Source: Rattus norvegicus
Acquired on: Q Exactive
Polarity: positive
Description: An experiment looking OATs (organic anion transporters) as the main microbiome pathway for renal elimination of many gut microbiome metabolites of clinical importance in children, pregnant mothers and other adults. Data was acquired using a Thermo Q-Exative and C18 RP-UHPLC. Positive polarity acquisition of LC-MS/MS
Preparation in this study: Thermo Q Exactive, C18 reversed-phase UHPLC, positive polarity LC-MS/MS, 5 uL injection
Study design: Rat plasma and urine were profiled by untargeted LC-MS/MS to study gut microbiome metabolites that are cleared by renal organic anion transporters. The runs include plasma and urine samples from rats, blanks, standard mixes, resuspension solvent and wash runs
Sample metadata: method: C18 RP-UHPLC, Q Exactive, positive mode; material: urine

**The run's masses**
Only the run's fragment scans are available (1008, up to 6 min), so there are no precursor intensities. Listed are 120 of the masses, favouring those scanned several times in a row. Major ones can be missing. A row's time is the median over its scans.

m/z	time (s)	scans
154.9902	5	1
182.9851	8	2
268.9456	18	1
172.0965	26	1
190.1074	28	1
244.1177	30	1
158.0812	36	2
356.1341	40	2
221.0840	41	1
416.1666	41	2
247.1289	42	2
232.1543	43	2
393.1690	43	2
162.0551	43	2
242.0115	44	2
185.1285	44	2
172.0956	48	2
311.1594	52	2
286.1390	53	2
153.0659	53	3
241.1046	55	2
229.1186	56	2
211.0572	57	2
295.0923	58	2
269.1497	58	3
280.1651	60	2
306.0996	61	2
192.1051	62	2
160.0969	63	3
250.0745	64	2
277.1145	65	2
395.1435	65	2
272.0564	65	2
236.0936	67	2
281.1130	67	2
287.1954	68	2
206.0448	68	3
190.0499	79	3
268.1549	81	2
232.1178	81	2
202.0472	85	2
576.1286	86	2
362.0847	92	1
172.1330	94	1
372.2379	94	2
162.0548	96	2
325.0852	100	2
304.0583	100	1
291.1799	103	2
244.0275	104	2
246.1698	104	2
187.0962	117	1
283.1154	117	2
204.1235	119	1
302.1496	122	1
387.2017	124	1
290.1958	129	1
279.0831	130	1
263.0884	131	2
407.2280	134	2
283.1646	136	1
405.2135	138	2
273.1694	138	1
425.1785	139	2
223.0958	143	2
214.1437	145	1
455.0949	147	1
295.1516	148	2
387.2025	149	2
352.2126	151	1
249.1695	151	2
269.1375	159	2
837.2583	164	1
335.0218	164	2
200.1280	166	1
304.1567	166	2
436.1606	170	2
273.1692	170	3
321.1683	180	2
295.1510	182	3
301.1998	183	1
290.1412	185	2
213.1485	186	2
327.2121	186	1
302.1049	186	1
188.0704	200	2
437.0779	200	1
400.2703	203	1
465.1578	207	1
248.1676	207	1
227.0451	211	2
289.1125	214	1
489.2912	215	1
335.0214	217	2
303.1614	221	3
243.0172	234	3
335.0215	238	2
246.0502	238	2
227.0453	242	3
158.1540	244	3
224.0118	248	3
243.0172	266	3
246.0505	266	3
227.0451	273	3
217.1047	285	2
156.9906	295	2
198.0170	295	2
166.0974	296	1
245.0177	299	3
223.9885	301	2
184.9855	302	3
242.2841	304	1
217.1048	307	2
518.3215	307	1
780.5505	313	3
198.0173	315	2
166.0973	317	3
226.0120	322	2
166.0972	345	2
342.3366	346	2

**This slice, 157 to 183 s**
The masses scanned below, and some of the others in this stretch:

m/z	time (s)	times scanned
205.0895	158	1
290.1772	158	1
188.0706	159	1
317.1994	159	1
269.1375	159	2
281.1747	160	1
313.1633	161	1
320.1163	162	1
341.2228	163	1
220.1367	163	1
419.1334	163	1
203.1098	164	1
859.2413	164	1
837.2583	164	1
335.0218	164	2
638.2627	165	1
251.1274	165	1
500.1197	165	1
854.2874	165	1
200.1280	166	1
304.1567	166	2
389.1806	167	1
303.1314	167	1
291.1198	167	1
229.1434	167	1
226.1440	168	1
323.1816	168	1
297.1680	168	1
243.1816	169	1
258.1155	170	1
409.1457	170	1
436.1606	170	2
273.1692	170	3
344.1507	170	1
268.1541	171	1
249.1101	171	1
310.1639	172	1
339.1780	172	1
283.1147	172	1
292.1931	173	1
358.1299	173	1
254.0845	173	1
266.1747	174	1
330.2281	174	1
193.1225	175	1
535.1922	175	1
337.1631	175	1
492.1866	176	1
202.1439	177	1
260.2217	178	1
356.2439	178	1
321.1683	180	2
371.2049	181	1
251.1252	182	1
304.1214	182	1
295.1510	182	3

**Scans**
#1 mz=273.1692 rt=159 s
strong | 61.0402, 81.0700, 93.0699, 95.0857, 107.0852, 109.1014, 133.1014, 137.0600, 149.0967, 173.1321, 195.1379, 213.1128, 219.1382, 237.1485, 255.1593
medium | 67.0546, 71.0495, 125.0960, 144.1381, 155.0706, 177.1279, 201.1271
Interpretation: Likely formula C14H24O5 ([M+H]+, ion C14H25O5+).
Annotated peaks:
- 67.0546 C5H7+
- 71.0495 C4H7O+
- 81.0700 C6H9+ (C8H16O5 lost)
- 93.0699 C7H9+ (C7H16O5 lost)
- 95.0857 C7H11+ (C7H14O5 lost)
- 107.0852 C8H11+ (C6H14O5 lost)
- 109.1014 C8H13+ (C6H12O5 lost)
- 125.0960 C8H13O+ (C6H12O4 lost)
- 133.1014 C10H13+
- 137.0600 C8H9O2+
- 149.0967 C10H13O+
- 155.0706 C8H11O3+ (C6H14O2 lost)
- 173.1321 C13H17+
- 177.1279 C12H17O+
- 195.1379 C12H19O2+ (C2H6O3 lost)
- 201.1271 C14H17O+
- 213.1128 C11H17O4+ (C3H8O lost)
- 219.1382 C14H19O2+ (3 H2O lost)
- 237.1485 C14H21O3+ (2 H2O lost)
- 255.1593 C14H23O4+ (H2O lost)

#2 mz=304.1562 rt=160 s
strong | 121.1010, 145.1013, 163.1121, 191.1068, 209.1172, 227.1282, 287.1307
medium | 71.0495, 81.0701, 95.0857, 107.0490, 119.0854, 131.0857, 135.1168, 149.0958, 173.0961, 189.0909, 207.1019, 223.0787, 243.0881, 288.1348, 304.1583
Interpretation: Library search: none. Formula: undetermined. Mass differences fit NH3 to 287.1307. Low-mass fragments fit 163.1121 C11H15O+, 145.1013 C11H13+, 135.1168 C10H15+, 131.0857 C10H11+, 121.1010 C9H13+, 119.0854 C9H11+, 95.0857 C7H11+, 81.0701 C6H9+, 71.0495 C4H7O+.

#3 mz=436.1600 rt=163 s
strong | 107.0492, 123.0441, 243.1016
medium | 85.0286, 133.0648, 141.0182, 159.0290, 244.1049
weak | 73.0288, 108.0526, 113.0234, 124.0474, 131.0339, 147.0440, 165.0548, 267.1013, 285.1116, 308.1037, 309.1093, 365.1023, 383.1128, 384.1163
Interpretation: Likely formula C21H22O9 ([M+NH4]+, ion C21H26NO9+). Class: Isoflavonoids.
Candidates for C21H22O9 [M+NH4]+, with the chance of each:
- Equol 7-O-glucuronide, O=C(O)C1OC(Oc2ccc3c(c2)OCC(c2ccc(O)cc2)C3)C(O)C(O)C1O, p=0.27
- Equol 4'-O-glucuronide, O=C(O)C1OC(Oc2ccc(C3COc4cc(O)ccc4C3)cc2)C(O)C(O)C1O, p=0.09
- something else, p=0.64
Annotated peaks:
- 85.0286 C4H5O2+
- 107.0492 C7H7O+
- 113.0234 C5H5O3+
- 123.0441 C7H7O2+
- 131.0339 C5H7O4+
- 133.0648 C9H9O+
- 141.0182 C6H5O4+
- 147.0440 C9H7O2+
- 159.0290 C6H7O5+
- 243.1016 C15H15O3+ (C6H11NO6 lost)
- 267.1013 C17H15O3+ (C4H11NO6 lost)
- 383.1128 C21H19O7+ (2 H2O + NH3 lost)

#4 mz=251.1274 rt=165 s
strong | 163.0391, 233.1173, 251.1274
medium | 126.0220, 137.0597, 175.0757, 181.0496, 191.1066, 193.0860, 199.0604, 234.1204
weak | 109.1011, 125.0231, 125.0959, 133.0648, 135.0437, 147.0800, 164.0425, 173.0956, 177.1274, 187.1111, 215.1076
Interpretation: The ion is C14H19O4+.
Annotated peaks:
- 109.1011 C8H13+ (C6H6O4 lost)
- 125.0231 C6H5O3+ (C8H14O lost)
- 125.0959 C8H13O+ (C6H6O3 lost)
- 133.0648 C9H9O+ (C5H10O3 lost)
- 135.0437 C8H7O2+ (C6H12O2 lost)
- 137.0597 C8H9O2+ (C6H10O2 lost)
- 147.0800 C10H11O+ (C4H8O3 lost)
- 163.0391 C9H7O3+ (C5H12O lost)
- 173.0956 C12H13O+ (C2H6O3 lost)
- 175.0757 C11H11O2+ (C3H8O2 lost)
- 177.1274 C12H17O+ (C2H2O3 lost)
- 181.0496 C9H9O4+ (C5H10 lost)
- 187.1111 C13H15O+ (CH2O2 + H2O lost)
- 191.1066 C12H15O2+ (C2H4O2 lost)
- 193.0860 C11H13O3+ (C3H6O lost)
- 215.1076 C14H15O2+ (2 H2O lost)
- 233.1173 C14H17O3+ (H2O lost)
- 251.1274 C14H19O4+ (precursor)

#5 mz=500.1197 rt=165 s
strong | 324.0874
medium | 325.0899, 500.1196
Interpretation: Likely formula C19H27NO11S ([M+Na]+, ion C19H27NNaO11S+). Another ion of the same compound would help confirm this.
Annotated peaks:
- 324.0874 C13H19NNaO5S+ (C6H8O6 lost)
- 500.1196 C19H27NNaO11S+ (precursor)

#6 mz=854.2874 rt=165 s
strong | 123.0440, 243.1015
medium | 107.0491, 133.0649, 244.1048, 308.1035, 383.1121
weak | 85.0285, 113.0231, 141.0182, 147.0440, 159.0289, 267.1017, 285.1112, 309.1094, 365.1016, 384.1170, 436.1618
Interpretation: Comes out with scan 3, and together they fit one molecule, C21H22O9, as [M+NH4]+ there and [2M+NH4]+ here. The ion is then C42H48NO18+.
Annotated peaks:
- 85.0285 C4H5O2+
- 107.0491 C7H7O+
- 113.0231 C5H5O3+
- 123.0440 C7H7O2+
- 133.0649 C9H9O+
- 141.0182 C6H5O4+
- 147.0440 C9H7O2+
- 159.0289 C6H7O5+
- 243.1015 C15H15O3+
- 267.1017 C17H15O3+
- 308.1035 C19H16O4+•
- 383.1121 C21H19O7+
- 436.1618 C21H26NO9+

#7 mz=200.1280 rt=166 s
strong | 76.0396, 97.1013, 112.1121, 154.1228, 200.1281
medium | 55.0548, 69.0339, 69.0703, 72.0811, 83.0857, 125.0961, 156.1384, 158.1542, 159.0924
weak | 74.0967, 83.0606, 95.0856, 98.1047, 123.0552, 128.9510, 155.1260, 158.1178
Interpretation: The ion is C10H18NO3+. Class: Carboxylic acids and derivatives.
Annotated peaks:
- 55.0548 C4H7+ (C6H11NO3 lost)
- 69.0339 C4H5O+ (C6H13NO2 lost)
- 69.0703 C5H9+ (C5H9NO3 lost)
- 72.0811 C4H10N+ (C6H8O3 lost)
- 74.0967 C4H12N+ (C6H6O3 lost)
- 76.0396 C2H6NO2+ (C8H12O lost)
- 83.0857 C6H11+ (C4H7NO3 lost)
- 95.0856 C7H11+ (C3H7NO3 lost)
- 97.1013 C7H13+ (C3H5NO3 lost)
- 112.1121 C7H14N+ (C3H4O3 lost)
- 125.0961 C8H13O+ (C2H5NO2 lost)
- 154.1228 C9H16NO+ (CH2O2 lost)
- 156.1384 C9H18NO+ (CO2 lost)
- 158.1178 C8H16NO2+ (C2H2O lost)
- 200.1281 C10H18NO3+ (precursor)

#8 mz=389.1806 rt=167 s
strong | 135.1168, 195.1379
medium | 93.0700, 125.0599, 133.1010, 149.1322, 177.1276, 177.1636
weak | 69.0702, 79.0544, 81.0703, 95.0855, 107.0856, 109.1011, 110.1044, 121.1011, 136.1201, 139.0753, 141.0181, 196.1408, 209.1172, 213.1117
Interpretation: Likely formula C18H28O9 ([M+H]+, ion C18H29O9+).
Annotated peaks:
- 79.0544 C6H7+
- 93.0700 C7H9+
- 95.0855 C7H11+
- 107.0856 C8H11+
- 121.1011 C9H13+
- 125.0599 C7H9O2+
- 133.1010 C10H13+
- 135.1168 C10H15+
- 139.0753 C8H11O2+
- 149.1322 C11H17+
- 177.1276 C12H17O+
- 177.1636 C13H21+
- 195.1379 C12H19O2+ (C6H10O7 lost)
- 213.1117 C11H17O4+ (C7H12O5 lost)

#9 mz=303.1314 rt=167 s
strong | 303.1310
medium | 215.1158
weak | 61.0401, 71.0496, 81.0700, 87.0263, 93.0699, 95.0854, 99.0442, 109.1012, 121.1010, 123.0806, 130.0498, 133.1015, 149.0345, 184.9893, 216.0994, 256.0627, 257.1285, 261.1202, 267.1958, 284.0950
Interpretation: Best ion formula, uncertain: C14H20N2NaO4+. This scan alone may not settle the call.
Annotated peaks:
- 71.0496 C4H7O+
- 81.0700 C6H9+
- 93.0699 C7H9+
- 95.0854 C7H11+
- 99.0442 C5H7O2+
- 109.1012 C8H13+ (C6H7N2NaO4 lost)
- 121.1010 C9H13+ (C5H7N2NaO4 lost)
- 123.0806 C8H11O+ (C6H9N2NaO3 lost)
- 130.0498 C5H8NO3+ (C9H12NNaO lost)
- 133.1015 C10H13+ (C4H7N2NaO4 lost)
- 149.0345 C7H5N2O2+ (C7H15NaO2 lost)
- 215.1158 C11H16N2NaO+ (C3H4O3 lost)
- 216.0994 C11H15NNaO2+ (C3H5NO2 lost)
- 261.1202 C12H18N2NaO3+ (C2H2O lost)
- 303.1310 C14H20N2NaO4+ (precursor)

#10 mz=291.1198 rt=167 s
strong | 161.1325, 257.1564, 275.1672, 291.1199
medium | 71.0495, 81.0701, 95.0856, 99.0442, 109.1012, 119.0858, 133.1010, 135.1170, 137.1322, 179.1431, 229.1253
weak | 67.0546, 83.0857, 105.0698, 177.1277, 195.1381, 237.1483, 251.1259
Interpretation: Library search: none. Formula: undetermined. Low-mass fragments fit 161.1325 C12H17+, 137.1322 C10H17+, 135.1170 C10H15+, 133.1010 C10H13+, 119.0858 C9H11+, 109.1012 C8H13+, 105.0698 C8H9+, 99.0442 C5H7O2+, 95.0856 C7H11+, 83.0857 C6H11+, 81.0701 C6H9+, 71.0495 C4H7O+, 67.0546 C5H7+.

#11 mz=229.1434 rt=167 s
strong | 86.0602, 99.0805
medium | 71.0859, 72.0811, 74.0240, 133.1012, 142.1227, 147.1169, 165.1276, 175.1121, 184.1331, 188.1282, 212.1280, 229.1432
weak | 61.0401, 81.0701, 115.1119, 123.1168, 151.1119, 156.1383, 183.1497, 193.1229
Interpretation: Likely formula C12H20O4 ([M+H]+, ion C12H21O4+). Some main peaks are unassigned, so the spectrum may be mixed.

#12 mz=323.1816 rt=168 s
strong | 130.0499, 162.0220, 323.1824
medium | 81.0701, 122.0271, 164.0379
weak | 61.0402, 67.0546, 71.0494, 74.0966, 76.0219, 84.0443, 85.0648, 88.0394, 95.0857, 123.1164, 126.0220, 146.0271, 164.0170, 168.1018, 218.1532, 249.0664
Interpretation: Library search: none. Formula: undetermined. Low-mass fragments fit 130.0499 C5H8NO3+, 123.1164 C9H15+, 84.0443 C4H6NO+, 81.0701 C6H9+, 74.0966 C4H12N+, 67.0546 C5H7+.

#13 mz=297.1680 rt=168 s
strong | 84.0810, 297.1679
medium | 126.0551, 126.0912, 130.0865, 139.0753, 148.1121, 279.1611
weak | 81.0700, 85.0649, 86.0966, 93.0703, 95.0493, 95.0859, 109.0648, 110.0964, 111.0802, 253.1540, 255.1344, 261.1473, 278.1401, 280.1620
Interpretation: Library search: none. Formula: undetermined. Low-mass fragments fit 148.1121 C10H14N+, 130.0865 C6H12NO2+, 126.0912 C7H12NO+, 111.0802 C7H11O+, 110.0964 C7H12N+, 109.0648 C7H9O+, 95.0859 C7H11+, 95.0493 C6H7O+, 93.0703 C7H9+, 86.0966 C5H12N+, 85.0649 C5H9O+, 84.0810 C5H10N+, 81.0700 C6H9+.

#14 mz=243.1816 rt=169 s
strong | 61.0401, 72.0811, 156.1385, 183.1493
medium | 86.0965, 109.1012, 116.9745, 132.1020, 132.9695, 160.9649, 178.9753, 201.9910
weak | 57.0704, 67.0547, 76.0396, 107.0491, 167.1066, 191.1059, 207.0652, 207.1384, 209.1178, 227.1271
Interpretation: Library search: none. Tentative formulas, best first: C11H23N4O2+ 0.24. Low-mass fragments fit 156.1385 C9H18NO+, 132.1020 C6H14NO2+, 109.1012 C8H13+, 86.0965 C5H12N+, 76.0396 C2H6NO2+, 72.0811 C4H10N+, 67.0547 C5H7+.

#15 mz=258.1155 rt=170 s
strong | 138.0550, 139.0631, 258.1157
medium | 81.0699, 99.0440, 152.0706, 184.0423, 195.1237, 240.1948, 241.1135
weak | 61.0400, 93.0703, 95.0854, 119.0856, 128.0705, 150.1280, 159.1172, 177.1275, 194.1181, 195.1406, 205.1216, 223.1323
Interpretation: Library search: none. Formula: undetermined. Low-mass fragments fit 152.0706 C8H10NO2+, 150.1280 C10H16N+, 138.0550 C7H8NO2+, 128.0705 C6H10NO2+, 119.0856 C9H11+, 99.0440 C5H7O2+, 95.0854 C7H11+, 93.0703 C7H9+, 81.0699 C6H9+.

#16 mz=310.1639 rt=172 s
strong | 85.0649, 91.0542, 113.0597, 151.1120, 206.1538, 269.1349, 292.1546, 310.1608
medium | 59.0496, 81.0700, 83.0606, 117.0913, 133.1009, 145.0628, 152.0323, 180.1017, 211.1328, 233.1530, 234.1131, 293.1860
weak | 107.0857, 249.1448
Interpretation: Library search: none. Tentative formulas, best first: C16H24NO5+ 0.84. Top candidate: [M+H]+ of C16H23NO5. If C16H24NO5+: assigned ions: 292.1546 C16H22NO4+, 234.1131 C13H16NO3+, 233.1530 C15H21O2+, 211.1328 C12H19O3+, 206.1538 C13H20NO+, 180.1017 C10H14NO2+, 151.1120 C10H15O+, 133.1009 C10H13+, 117.0913 C6H13O2+, 113.0597 C6H9O2+, 107.0857 C8H11+, 91.0542 C7H7+, 85.0649 C5H9O+, 81.0700 C6H9+, 59.0496 C3H7O+.

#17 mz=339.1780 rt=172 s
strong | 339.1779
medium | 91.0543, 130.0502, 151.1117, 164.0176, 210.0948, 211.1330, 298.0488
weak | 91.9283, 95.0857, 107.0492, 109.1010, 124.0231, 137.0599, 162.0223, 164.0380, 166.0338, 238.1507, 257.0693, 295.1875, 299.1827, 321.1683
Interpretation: Best ion formula, uncertain: C16H28NaO6+. Another ion of the same compound would help confirm this.

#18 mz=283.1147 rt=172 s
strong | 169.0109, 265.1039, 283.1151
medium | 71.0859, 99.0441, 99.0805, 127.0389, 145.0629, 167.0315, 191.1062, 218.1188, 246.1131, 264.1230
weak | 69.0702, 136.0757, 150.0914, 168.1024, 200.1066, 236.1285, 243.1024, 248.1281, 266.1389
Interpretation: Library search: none. Formula: undetermined. Mass differences fit H2O to 265.1039. Low-mass fragments fit 150.0914 C9H12NO+, 136.0757 C8H10NO+, 127.0389 C6H7O3+, 99.0805 C6H11O+, 99.0441 C5H7O2+, 71.0859 C5H11+, 69.0702 C5H9+.

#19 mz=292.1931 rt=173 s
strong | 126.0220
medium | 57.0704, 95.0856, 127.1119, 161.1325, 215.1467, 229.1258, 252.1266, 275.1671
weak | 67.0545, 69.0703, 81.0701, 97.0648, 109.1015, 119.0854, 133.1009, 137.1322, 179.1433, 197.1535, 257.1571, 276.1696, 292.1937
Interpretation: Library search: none. Tentative formulas, best first: C14H30NO3S+ 0.41. Mass differences fit NH3 to 275.1671. Low-mass fragments fit 127.1119 C8H15O+, 81.0701 C6H9+, 57.0704 C4H9+.

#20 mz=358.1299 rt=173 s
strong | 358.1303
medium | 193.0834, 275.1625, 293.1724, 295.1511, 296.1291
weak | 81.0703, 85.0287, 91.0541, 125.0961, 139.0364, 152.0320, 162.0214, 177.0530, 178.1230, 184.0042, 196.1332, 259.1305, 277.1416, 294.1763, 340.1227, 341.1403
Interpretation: Likely formula C14H25NO6S ([M+Na]+, ion C14H25NNaO6S+). Another ion of the same compound would help confirm this.
Annotated peaks:
- 81.0703 C6H9+
- 85.0287 C4H5O2+
- 91.0541 C7H7+
- 125.0961 C8H13O+
- 139.0364 C5H8NaO3+
- 152.0320 C5H7NNaO3+
- 162.0214 C5H8NO3S+ (C9H17NaO3 lost)
- 177.0530 C8H10NaO3+ (C6H15NO3S lost)
- 178.1230 C11H16NO+
- 184.0042 C5H7NNaO3S+ (C9H18O3 lost)
- 193.0834 C9H14NaO3+ (C5H11NO3S lost)
- 196.1332 C11H18NO2+ (C3H7NaO4S lost)
- 277.1416 C14H22NaO4+ (H3NO2S lost)
- 295.1511 C14H24NaO5+ (HNOS lost)
- 296.1291 C13H23NNaO3S+ (CH2O3 lost)
- 358.1303 C14H25NNaO6S+ (precursor)

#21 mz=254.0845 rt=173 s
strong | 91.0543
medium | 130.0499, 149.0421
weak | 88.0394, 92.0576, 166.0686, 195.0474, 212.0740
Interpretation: Likely Benzylmercapturic acid, CC(=O)NC(CSCc1ccccc1)C(=O)O (C12H15NO3S, [M+H]+). Class: Carboxylic acids and derivatives.
Candidates for C12H15NO3S [M+H]+, with the chance of each:
- Benzylmercapturic acid, CC(=O)NC(CSCc1ccccc1)C(=O)O, p=0.78
- something else, p=0.22
Annotated peaks:
- 91.0543 C7H7+ benzyl/tropylium
- 130.0499 C5H8NO3+ (piece *CC(NC(C)=O)C(=O)O)
- 149.0421 C9H9S+ (C3H7NO3 lost)
- 166.0686 C9H12NS+ (C3H4O3 lost)
- 195.0474 C10H11O2S+ (piece *C(CSCc1ccccc1)C(=O)O)
- 212.0740 C10H14NO2S+ (C2H2O lost)

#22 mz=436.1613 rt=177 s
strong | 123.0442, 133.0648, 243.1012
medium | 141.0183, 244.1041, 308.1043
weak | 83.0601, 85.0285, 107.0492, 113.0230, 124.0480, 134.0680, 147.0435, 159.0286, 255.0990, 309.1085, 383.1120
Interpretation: Likely formula C21H22O9 ([M+NH4]+, ion C21H26NO9+).
Candidates for C21H22O9 [M+NH4]+, with the chance of each:
- Equol 7-O-glucuronide, O=C(O)C1OC(Oc2ccc3c(c2)OCC(c2ccc(O)cc2)C3)C(O)C(O)C1O, p=0.27
- Equol 4'-O-glucuronide, O=C(O)C1OC(Oc2ccc(C3COc4cc(O)ccc4C3)cc2)C(O)C(O)C1O, p=0.09
- something else, p=0.64
Annotated peaks:
- 85.0285 C4H5O2+
- 123.0442 C7H7O2+
- 133.0648 C9H9O+
- 141.0183 C6H5O4+
- 147.0435 C9H7O2+
- 159.0286 C6H7O5+
- 243.1012 C15H15O3+ (C6H11NO6 lost)
- 308.1043 C19H16O4+•
- 383.1120 C21H19O7+ (2 H2O + NH3 lost)

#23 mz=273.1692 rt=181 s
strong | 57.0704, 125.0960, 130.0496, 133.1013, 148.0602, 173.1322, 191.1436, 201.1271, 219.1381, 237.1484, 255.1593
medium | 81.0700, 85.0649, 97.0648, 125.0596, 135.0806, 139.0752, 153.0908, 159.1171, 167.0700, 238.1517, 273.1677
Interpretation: Likely formula C14H24O5 ([M+H]+, ion C14H25O5+).
Annotated peaks:
- 57.0704 C4H9+
- 81.0700 C6H9+ (C8H16O5 lost)
- 85.0649 C5H9O+ (C9H16O4 lost)
- 97.0648 C6H9O+ (C8H16O4 lost)
- 125.0596 C7H9O2+ (C7H16O3 lost)
- 125.0960 C8H13O+ (C6H12O4 lost)
- 133.1013 C10H13+
- 135.0806 C9H11O+
- 139.0752 C8H11O2+ (C6H14O3 lost)
- 153.0908 C9H13O2+ (C5H12O3 lost)
- 159.1171 C12H15+
- 173.1322 C13H17+
- 191.1436 C13H19O+
- 201.1271 C14H17O+
- 219.1381 C14H19O2+ (3 H2O lost)
- 237.1484 C14H21O3+ (2 H2O lost)
- 255.1593 C14H23O4+ (H2O lost)
- 273.1677 C14H25O5+ (precursor)

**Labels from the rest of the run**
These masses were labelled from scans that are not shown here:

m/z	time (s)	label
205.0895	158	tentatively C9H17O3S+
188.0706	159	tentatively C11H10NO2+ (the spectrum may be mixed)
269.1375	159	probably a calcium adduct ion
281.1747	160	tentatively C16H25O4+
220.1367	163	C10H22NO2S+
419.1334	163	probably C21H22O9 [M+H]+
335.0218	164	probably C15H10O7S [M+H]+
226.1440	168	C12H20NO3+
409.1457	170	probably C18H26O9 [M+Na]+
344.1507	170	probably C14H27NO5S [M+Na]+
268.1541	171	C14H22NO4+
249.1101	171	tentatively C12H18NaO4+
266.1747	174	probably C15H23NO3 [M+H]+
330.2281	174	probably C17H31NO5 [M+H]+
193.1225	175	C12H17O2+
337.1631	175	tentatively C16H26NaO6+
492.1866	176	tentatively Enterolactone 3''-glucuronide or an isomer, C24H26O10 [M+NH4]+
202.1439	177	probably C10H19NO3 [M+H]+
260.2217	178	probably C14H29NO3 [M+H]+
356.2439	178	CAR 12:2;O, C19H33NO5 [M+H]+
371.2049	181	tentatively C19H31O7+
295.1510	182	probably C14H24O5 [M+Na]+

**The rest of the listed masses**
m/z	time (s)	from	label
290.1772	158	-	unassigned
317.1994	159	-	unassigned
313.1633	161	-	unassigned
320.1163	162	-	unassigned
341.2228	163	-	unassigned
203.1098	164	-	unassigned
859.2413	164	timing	probably [2M+Na]+ of the molecule that gives 419.1334 (C21H22O9)
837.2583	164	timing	probably [2M+H]+ of the molecule that gives 419.1334 (C21H22O9)
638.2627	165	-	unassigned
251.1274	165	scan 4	C14H19O4+
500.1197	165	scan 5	probably C19H27NO11S [M+Na]+
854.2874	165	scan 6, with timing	probably [2M+NH4]+ of the molecule that gives 436.1606 (C21H22O9)
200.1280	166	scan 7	C10H18NO3+
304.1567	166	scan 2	unassigned
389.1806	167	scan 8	probably C18H28O9 [M+H]+
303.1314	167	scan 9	tentatively C14H20N2NaO4+
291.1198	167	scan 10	unassigned
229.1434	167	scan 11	probably C12H20O4 [M+H]+ (the spectrum may be mixed)
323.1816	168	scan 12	unassigned
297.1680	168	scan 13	unassigned
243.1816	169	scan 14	unassigned
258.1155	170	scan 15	unassigned
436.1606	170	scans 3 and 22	probably C21H22O9 [M+NH4]+
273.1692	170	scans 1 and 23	probably C14H24O5 [M+H]+
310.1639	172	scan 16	unassigned
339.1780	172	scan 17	tentatively C16H28NaO6+
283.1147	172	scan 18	unassigned
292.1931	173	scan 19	unassigned
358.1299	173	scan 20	probably C14H25NO6S [M+Na]+
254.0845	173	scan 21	likely Benzylmercapturic acid, C12H15NO3S [M+H]+
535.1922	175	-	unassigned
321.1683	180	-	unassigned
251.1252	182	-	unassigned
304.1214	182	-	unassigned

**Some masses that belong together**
- At 163 s, 3 masses probably come from one molecule, C21H22O9: 419.1334 [M+H]+, 837.2583 [2M+H]+ and 859.2413 [2M+Na]+.
- At 170 s, 2 masses probably come from one molecule, C21H22O9: 436.1606 [M+NH4]+ and 854.2874 [2M+NH4]+.